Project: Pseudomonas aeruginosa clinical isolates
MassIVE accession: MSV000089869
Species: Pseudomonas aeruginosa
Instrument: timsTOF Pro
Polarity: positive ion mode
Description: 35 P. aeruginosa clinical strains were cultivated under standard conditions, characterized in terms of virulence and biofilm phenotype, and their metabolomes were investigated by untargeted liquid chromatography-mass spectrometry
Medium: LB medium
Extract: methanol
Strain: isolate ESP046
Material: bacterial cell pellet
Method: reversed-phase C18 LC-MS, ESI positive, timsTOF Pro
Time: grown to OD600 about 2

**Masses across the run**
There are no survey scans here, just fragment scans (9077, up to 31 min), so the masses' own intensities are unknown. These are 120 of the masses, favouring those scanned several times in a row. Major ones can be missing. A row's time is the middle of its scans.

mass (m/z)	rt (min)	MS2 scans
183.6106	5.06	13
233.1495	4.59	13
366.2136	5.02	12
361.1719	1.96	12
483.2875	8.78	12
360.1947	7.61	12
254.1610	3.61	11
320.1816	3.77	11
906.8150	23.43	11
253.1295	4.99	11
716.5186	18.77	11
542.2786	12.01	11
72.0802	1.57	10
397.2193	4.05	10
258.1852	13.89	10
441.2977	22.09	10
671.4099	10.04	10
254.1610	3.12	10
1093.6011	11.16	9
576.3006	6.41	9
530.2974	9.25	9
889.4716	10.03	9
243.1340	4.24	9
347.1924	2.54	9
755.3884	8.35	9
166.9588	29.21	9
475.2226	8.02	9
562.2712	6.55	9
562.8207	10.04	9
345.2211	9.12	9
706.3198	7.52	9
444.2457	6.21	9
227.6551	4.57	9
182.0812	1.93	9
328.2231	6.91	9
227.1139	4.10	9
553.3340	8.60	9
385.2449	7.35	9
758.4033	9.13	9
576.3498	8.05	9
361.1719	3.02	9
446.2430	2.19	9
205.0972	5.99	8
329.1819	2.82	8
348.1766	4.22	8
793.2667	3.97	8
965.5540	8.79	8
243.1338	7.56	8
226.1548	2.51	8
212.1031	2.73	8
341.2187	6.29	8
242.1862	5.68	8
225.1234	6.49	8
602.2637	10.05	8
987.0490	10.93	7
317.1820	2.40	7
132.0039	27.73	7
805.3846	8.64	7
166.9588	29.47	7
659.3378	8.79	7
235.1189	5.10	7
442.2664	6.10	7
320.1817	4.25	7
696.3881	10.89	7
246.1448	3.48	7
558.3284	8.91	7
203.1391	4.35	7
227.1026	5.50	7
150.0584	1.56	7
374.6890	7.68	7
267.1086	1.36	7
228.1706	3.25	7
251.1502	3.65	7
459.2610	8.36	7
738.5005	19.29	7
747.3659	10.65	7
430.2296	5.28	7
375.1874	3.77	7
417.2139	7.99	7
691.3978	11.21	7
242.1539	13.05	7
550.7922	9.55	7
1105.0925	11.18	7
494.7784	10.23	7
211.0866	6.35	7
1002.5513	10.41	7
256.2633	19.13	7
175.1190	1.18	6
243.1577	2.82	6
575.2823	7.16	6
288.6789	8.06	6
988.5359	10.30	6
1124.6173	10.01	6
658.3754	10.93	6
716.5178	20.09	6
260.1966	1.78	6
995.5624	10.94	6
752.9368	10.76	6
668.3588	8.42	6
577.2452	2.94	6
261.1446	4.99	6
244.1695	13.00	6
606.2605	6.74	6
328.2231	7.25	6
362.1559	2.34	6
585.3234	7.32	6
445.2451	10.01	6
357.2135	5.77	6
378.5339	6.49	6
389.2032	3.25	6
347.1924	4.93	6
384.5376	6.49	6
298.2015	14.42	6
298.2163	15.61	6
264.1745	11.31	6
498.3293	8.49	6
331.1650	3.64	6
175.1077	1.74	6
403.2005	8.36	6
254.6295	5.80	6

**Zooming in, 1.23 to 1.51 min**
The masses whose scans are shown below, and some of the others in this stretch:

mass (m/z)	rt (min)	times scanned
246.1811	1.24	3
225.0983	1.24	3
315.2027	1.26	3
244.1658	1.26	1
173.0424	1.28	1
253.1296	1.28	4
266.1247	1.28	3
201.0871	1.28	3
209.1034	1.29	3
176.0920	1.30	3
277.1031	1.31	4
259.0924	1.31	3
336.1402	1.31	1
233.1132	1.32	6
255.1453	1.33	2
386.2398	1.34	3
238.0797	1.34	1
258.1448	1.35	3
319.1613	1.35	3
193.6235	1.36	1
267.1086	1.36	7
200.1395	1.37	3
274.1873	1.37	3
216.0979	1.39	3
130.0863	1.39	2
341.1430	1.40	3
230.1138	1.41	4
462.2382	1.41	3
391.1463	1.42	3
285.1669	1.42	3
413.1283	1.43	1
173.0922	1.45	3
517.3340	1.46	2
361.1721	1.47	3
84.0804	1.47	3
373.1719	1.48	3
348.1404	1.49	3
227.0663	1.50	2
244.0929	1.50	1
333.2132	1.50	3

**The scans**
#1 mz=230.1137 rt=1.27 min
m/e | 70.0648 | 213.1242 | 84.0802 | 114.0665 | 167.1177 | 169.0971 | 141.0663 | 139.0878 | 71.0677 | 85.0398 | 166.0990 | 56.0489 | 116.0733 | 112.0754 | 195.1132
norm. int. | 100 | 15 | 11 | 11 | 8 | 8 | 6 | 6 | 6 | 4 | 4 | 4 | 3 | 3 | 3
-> Ion C9H16N3O4+, likely [M+H]+ of C9H15N3O4; structure open.

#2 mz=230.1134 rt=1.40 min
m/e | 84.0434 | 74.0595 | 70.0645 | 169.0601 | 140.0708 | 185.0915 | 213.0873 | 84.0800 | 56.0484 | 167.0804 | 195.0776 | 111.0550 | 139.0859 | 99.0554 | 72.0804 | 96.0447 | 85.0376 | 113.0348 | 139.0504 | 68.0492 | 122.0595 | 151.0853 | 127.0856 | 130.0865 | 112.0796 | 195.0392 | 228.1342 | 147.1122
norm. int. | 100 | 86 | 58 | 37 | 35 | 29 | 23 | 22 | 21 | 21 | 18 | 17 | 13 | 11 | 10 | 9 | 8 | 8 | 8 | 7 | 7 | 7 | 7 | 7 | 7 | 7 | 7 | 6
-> Neutral losses: NH3 to 213.0873, H2O + NH3 to 195.0776, CH3NO to 185.0915. Ion formula C9H16N3O4+; adduct and structure open.

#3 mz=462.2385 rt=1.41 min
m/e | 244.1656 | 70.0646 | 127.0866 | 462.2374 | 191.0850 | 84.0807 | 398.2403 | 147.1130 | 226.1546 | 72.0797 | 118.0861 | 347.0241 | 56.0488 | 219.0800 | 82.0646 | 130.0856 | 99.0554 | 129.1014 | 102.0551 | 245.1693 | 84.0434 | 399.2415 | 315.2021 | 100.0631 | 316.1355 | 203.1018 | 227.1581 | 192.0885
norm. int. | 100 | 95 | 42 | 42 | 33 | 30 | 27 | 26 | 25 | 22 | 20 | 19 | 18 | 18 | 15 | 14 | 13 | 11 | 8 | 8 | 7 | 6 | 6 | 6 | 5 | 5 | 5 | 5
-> Ion C19H36N5O6S+, likely [M+H]+ of C19H35N5O6S; structure open.
Chance of each structure for C19H35N5O6S [M+H]+: CC(NC(=O)C(N)CCS(C)=O)C(=O)N1CCCC1C(=O)NC(CCCCN)C(=O)O (in silico) 13%; something else 87%

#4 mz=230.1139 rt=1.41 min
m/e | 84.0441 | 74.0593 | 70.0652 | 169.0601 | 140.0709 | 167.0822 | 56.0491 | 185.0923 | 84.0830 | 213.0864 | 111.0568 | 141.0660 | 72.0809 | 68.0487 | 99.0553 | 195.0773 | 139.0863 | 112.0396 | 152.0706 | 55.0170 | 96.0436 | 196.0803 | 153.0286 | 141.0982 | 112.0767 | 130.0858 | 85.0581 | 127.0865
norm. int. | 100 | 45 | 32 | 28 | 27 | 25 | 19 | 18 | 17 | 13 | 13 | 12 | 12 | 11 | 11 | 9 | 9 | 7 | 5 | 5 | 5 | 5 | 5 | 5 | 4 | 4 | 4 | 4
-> Ion formula C9H16N3O4+; adduct and structure open.

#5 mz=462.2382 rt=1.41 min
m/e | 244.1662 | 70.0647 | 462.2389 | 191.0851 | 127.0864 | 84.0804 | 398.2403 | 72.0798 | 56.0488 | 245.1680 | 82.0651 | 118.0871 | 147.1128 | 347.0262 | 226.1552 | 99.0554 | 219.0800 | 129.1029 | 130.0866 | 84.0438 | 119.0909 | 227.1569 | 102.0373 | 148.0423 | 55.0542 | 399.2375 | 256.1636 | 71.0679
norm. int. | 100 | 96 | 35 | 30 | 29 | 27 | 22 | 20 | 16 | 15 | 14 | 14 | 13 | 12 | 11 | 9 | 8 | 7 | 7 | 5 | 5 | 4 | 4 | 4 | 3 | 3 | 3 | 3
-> Ion C19H36N5O6S+, likely [M+H]+ of C19H35N5O6S; structure open.
Chance of each structure for C19H35N5O6S [M+H]+: CC(NC(=O)C(N)CCS(C)=O)C(=O)N1CCCC1C(=O)NC(CCCCN)C(=O)O (in silico) 13%; something else 87%

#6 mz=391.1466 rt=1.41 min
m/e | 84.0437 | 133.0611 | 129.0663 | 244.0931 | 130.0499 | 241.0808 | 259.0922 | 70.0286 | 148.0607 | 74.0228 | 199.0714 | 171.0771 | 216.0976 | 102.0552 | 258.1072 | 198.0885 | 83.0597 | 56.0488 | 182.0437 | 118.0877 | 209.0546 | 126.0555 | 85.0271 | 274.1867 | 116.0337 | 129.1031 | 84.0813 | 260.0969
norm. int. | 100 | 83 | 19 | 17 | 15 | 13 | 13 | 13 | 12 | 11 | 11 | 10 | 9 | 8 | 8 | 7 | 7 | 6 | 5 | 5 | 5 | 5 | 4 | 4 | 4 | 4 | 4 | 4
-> Tentatively Asp-Gln-Glu, NC(=O)CCC(NC(=O)C(N)CC(=O)O)C(=O)NC(CCC(=O)O)C(=O)O or a related isomer (C14H22N4O9, [M+H]+).

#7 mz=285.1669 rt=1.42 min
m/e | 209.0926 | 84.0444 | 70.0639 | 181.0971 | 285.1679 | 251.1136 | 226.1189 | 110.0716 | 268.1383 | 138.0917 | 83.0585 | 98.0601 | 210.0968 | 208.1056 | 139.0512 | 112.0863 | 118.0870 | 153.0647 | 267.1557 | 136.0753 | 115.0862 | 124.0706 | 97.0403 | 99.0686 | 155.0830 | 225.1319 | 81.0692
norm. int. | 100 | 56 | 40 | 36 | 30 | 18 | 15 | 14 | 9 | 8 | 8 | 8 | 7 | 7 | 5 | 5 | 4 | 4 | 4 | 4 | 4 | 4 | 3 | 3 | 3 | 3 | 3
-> Ion C11H21N6O3+, likely [M+H]+ of C11H20N6O3; structure open. Class: Carboxylic acids and derivatives.
Chance of each structure for C11H20N6O3 [M+H]+: N=C(N)NCCCC1NC(=O)C(CCC(N)=O)NC1=O (in silico) 14%; something else 86%

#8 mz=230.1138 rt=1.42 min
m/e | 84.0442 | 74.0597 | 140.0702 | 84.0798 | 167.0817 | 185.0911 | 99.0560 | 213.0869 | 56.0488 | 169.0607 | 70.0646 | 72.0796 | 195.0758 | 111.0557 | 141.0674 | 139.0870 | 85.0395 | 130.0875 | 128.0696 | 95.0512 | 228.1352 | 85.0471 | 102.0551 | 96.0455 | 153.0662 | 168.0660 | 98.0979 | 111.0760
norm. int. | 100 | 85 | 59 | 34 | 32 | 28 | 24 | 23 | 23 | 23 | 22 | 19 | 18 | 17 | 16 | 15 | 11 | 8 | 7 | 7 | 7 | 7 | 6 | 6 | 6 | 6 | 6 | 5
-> Ion formula C9H16N3O4+; adduct and structure open.

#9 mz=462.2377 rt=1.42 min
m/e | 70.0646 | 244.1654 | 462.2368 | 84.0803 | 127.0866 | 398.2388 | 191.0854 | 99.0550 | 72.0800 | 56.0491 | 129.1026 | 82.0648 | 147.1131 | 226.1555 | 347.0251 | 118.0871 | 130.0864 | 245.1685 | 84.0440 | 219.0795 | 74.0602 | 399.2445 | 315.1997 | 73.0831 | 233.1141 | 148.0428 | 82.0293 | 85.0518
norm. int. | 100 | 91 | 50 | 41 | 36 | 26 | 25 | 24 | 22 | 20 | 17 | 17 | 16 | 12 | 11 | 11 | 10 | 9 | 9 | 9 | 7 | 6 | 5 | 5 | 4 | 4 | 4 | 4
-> Ion C19H36N5O6S+, likely [M+H]+ of C19H35N5O6S; structure open. Class: Polypeptides.
Chance of each structure for C19H35N5O6S [M+H]+: CC(NC(=O)C(N)CCS(C)=O)C(=O)N1CCCC1C(=O)NC(CCCCN)C(=O)O (in silico) 13%; something else 87%

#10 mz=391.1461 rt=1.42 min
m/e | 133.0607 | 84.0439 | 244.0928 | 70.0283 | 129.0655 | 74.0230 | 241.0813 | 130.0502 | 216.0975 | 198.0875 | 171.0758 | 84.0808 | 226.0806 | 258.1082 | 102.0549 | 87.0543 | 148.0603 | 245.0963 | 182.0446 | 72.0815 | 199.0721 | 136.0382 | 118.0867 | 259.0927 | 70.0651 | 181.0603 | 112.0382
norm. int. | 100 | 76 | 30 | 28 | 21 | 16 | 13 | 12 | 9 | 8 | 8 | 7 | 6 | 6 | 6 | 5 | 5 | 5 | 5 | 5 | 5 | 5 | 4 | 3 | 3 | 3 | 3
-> Tentatively Asp-Gln-Glu, NC(=O)CCC(NC(=O)C(N)CC(=O)O)C(=O)NC(CCC(=O)O)C(=O)O or a related isomer (C14H22N4O9, [M+H]+).

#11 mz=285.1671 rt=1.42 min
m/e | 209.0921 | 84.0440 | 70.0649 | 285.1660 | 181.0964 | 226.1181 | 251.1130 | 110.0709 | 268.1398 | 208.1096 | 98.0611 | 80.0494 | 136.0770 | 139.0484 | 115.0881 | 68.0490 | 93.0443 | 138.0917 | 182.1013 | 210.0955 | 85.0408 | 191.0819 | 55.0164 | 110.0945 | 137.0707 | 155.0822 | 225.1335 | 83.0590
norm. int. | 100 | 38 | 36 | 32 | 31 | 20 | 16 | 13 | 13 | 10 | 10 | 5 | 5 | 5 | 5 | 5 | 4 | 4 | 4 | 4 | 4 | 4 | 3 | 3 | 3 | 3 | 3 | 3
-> Ion C11H21N6O3+, likely [M+H]+ of C11H20N6O3; structure open.
Chance of each structure for C11H20N6O3 [M+H]+: N=C(N)NCCCC1NC(=O)C(CCC(N)=O)NC1=O (in silico) 14%; something else 86%

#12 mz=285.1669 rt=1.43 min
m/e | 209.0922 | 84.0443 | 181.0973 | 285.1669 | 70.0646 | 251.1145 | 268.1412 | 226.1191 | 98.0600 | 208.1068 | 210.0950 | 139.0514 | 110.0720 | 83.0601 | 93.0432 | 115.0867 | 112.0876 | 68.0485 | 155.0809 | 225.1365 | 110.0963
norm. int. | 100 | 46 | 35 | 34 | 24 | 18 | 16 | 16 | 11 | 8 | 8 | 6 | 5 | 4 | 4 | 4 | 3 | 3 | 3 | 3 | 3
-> Ion C11H21N6O3+, likely [M+H]+ of C11H20N6O3; structure open.
Chance of each structure for C11H20N6O3 [M+H]+: N=C(N)NCCCC1NC(=O)C(CCC(N)=O)NC1=O (in silico) 14%; something else 86%

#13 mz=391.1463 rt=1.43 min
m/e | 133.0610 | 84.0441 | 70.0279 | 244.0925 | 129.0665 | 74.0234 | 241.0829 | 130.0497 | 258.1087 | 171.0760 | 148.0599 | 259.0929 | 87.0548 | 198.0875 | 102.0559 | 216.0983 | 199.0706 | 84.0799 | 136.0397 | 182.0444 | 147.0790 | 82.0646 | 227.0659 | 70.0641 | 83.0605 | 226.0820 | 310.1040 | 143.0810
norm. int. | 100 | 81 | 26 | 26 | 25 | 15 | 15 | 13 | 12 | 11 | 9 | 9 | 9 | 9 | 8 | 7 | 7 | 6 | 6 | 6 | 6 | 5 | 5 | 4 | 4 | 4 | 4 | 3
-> Tentatively Asp-Gln-Glu, NC(=O)CCC(NC(=O)C(N)CC(=O)O)C(=O)NC(CCC(=O)O)C(=O)O or a related isomer (C14H22N4O9, [M+H]+).

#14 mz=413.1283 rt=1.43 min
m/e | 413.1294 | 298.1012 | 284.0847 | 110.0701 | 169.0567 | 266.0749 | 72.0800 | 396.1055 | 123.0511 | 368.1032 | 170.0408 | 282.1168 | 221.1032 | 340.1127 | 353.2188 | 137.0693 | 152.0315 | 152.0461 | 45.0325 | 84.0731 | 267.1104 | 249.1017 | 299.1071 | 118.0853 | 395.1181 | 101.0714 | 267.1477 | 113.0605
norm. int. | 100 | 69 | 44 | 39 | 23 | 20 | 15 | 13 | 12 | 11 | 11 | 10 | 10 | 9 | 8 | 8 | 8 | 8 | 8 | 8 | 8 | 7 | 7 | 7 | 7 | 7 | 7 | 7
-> Appears at about the same time as scan 6, and together they fit one molecule, C14H22N4O9, as [M+H]+ there and [M+Na]+ here. So this ion is probably C14H22N4NaO9+.

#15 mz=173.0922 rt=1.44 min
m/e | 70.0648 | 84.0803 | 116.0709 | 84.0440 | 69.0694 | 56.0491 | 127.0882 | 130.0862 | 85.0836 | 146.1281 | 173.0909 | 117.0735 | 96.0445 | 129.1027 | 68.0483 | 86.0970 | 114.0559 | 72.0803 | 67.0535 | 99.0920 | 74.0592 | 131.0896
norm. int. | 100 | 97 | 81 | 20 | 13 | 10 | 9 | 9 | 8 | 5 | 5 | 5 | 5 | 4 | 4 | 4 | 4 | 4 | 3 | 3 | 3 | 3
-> Ion formula C7H13N2O3+; adduct and structure open. Class: Carboxylic acids and derivatives.

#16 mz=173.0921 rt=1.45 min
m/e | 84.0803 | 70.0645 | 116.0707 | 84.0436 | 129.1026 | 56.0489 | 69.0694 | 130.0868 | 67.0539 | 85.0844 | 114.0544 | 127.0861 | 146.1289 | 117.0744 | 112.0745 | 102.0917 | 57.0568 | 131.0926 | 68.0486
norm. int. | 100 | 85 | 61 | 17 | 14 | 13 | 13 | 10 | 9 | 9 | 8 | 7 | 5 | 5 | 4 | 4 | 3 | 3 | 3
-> Neutral losses: CO2 to 129.1026. [M+H]+ of C7H12N2O3; probably Glycyl-L-proline, NCC(=O)N1CCCC1C(=O)O or a near isomer. Class: Carboxylic acids and derivatives.

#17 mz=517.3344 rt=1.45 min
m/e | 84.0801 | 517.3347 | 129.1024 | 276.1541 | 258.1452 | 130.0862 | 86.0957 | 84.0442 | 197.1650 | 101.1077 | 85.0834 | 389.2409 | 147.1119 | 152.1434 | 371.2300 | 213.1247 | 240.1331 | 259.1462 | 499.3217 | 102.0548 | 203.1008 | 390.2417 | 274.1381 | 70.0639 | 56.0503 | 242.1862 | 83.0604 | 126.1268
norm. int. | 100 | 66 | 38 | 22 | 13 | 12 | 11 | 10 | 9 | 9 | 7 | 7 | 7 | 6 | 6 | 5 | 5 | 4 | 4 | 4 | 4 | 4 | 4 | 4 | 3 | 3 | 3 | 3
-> Ion C23H45N6O7+, likely [M+H]+ of C23H44N6O7; structure open. Class: Polypeptides.

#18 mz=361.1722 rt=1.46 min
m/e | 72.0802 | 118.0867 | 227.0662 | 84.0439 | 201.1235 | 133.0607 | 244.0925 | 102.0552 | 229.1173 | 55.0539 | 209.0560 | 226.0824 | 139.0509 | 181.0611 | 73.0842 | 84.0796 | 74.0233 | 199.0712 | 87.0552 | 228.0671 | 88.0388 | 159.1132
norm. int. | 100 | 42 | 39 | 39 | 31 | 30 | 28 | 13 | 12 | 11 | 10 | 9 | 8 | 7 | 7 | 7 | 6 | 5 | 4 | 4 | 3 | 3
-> Tentatively Val-Glu-Asn, CC(C)C(N)C(=O)NC(CCC(=O)O)C(=O)NC(CC(N)=O)C(=O)O or a related isomer (C14H24N4O7, [M+H]+).
Chance of each structure for C14H24N4O7 [M+H]+: Val-Glu-Asn, CC(C)C(N)C(=O)NC(CCC(=O)O)C(=O)NC(CC(N)=O)C(=O)O 16%; something else 84%

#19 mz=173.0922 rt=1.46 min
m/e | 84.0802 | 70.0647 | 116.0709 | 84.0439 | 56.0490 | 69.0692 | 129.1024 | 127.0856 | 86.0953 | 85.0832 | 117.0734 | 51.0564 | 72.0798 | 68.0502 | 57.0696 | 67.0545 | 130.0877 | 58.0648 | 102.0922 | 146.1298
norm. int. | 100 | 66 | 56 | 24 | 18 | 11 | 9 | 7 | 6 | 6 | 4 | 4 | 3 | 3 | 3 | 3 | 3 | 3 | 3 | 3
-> Ion formula C7H13N2O3+; adduct and structure open. Class: Carboxylic acids and derivatives.

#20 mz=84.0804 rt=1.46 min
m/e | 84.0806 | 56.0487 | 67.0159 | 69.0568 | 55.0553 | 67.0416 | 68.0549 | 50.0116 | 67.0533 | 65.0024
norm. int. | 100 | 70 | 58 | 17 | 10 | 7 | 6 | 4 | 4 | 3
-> Neutral losses: C2H4 to 56.0487. Ion C5H10N+, likely [M+H-H2O]+ of C5H11NO; structure open. A better scan would help confirm this.
Chance of each structure: Pentanenitrile, CCCCC#N as [M+H]+ 16%; piperidin-4-ol, OC1CCNCC1 as [M+H-H2O]+ 3%; something else 81%

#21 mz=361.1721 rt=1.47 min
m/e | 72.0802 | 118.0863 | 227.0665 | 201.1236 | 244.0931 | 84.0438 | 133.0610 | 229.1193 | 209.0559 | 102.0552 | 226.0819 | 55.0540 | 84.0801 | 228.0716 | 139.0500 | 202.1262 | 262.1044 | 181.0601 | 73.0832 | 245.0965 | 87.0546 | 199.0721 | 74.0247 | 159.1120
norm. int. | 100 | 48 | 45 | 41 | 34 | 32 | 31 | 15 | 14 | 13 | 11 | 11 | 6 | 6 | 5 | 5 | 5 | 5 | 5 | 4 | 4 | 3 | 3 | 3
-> Tentatively Val-Glu-Asn, CC(C)C(N)C(=O)NC(CCC(=O)O)C(=O)NC(CC(N)=O)C(=O)O or a related isomer (C14H24N4O7, [M+H]+).
Chance of each structure for C14H24N4O7 [M+H]+: Val-Glu-Asn, CC(C)C(N)C(=O)NC(CCC(=O)O)C(=O)NC(CC(N)=O)C(=O)O 16%; something else 84%

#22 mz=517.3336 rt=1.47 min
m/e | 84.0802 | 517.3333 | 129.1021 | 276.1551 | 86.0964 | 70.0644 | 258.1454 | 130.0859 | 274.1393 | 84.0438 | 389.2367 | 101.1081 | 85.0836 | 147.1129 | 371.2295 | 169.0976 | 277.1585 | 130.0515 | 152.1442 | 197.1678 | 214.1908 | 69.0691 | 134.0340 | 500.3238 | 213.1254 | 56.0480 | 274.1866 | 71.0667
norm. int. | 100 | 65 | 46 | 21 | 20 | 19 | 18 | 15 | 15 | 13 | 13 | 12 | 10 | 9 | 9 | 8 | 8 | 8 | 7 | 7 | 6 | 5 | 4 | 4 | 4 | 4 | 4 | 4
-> Ion C23H45N6O7+, likely [M+H]+ of C23H44N6O7; structure open. Class: Polypeptides.

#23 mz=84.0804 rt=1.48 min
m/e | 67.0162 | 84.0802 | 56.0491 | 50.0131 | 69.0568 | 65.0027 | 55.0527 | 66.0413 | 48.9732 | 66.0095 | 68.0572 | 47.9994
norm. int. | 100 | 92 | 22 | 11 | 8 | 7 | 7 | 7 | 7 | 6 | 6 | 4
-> Neutral losses: C2H4 to 56.0491. Ion formula probably C5H10N+. A better scan would help confirm this.

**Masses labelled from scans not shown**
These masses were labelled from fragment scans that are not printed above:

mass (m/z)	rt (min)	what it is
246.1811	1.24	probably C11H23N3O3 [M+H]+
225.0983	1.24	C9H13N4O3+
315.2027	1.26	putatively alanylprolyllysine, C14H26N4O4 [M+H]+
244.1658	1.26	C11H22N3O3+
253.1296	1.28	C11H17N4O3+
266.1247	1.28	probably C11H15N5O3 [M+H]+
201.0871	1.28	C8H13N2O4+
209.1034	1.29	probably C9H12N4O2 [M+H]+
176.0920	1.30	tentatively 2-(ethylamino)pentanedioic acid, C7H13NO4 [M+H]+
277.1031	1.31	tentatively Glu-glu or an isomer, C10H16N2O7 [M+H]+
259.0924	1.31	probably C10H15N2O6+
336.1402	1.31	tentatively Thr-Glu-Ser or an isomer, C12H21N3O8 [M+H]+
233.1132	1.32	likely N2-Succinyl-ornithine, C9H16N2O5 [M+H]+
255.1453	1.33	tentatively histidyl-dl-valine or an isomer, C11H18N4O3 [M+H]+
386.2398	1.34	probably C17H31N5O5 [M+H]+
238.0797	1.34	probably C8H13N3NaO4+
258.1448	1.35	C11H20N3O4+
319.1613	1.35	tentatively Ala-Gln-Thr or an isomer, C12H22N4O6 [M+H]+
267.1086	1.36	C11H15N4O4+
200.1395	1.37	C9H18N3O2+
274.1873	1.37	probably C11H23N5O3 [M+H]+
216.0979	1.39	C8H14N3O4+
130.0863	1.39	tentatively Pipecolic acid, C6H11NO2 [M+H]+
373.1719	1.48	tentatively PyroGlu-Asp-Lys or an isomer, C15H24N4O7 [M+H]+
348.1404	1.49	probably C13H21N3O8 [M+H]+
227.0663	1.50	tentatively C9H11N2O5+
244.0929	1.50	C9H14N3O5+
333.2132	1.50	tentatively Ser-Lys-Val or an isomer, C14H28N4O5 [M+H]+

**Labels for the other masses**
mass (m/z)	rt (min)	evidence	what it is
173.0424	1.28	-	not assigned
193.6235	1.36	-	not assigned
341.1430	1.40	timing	probably [M+Na]+ of the molecule that gives 319.1613 (tentatively Ala-Gln-Thr or an isomer)
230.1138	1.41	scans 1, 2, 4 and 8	probably C9H15N3O4 [M+H]+
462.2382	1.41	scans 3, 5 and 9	probably C19H35N5O6S [M+H]+
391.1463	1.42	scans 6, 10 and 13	tentatively Asp-Gln-Glu or an isomer, C14H22N4O9 [M+H]+
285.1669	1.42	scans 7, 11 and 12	probably C11H20N6O3 [M+H]+
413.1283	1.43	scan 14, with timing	probably [M+Na]+ of the molecule that gives 391.1463 (tentatively Asp-Gln-Glu or an isomer)
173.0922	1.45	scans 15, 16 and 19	likely Glycyl-L-proline or an isomer, C7H12N2O3 [M+H]+
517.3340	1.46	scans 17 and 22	probably C23H44N6O7 [M+H]+
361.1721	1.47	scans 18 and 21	tentatively Val-Glu-Asn or an isomer, C14H24N4O7 [M+H]+
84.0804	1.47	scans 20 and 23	probably C5H11NO [M+H-H2O]+

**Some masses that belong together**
- At 1.35 min, 2 masses probably come from one molecule, tentatively Ala-Gln-Thr or an isomer (C12H22N4O6): 319.1613 [M+H]+ and 341.1430 [M+Na]+.
- At 1.42 min, 2 masses probably come from one molecule, tentatively Asp-Gln-Glu or an isomer (C14H22N4O9): 391.1463 [M+H]+ and 413.1283 [M+Na]+.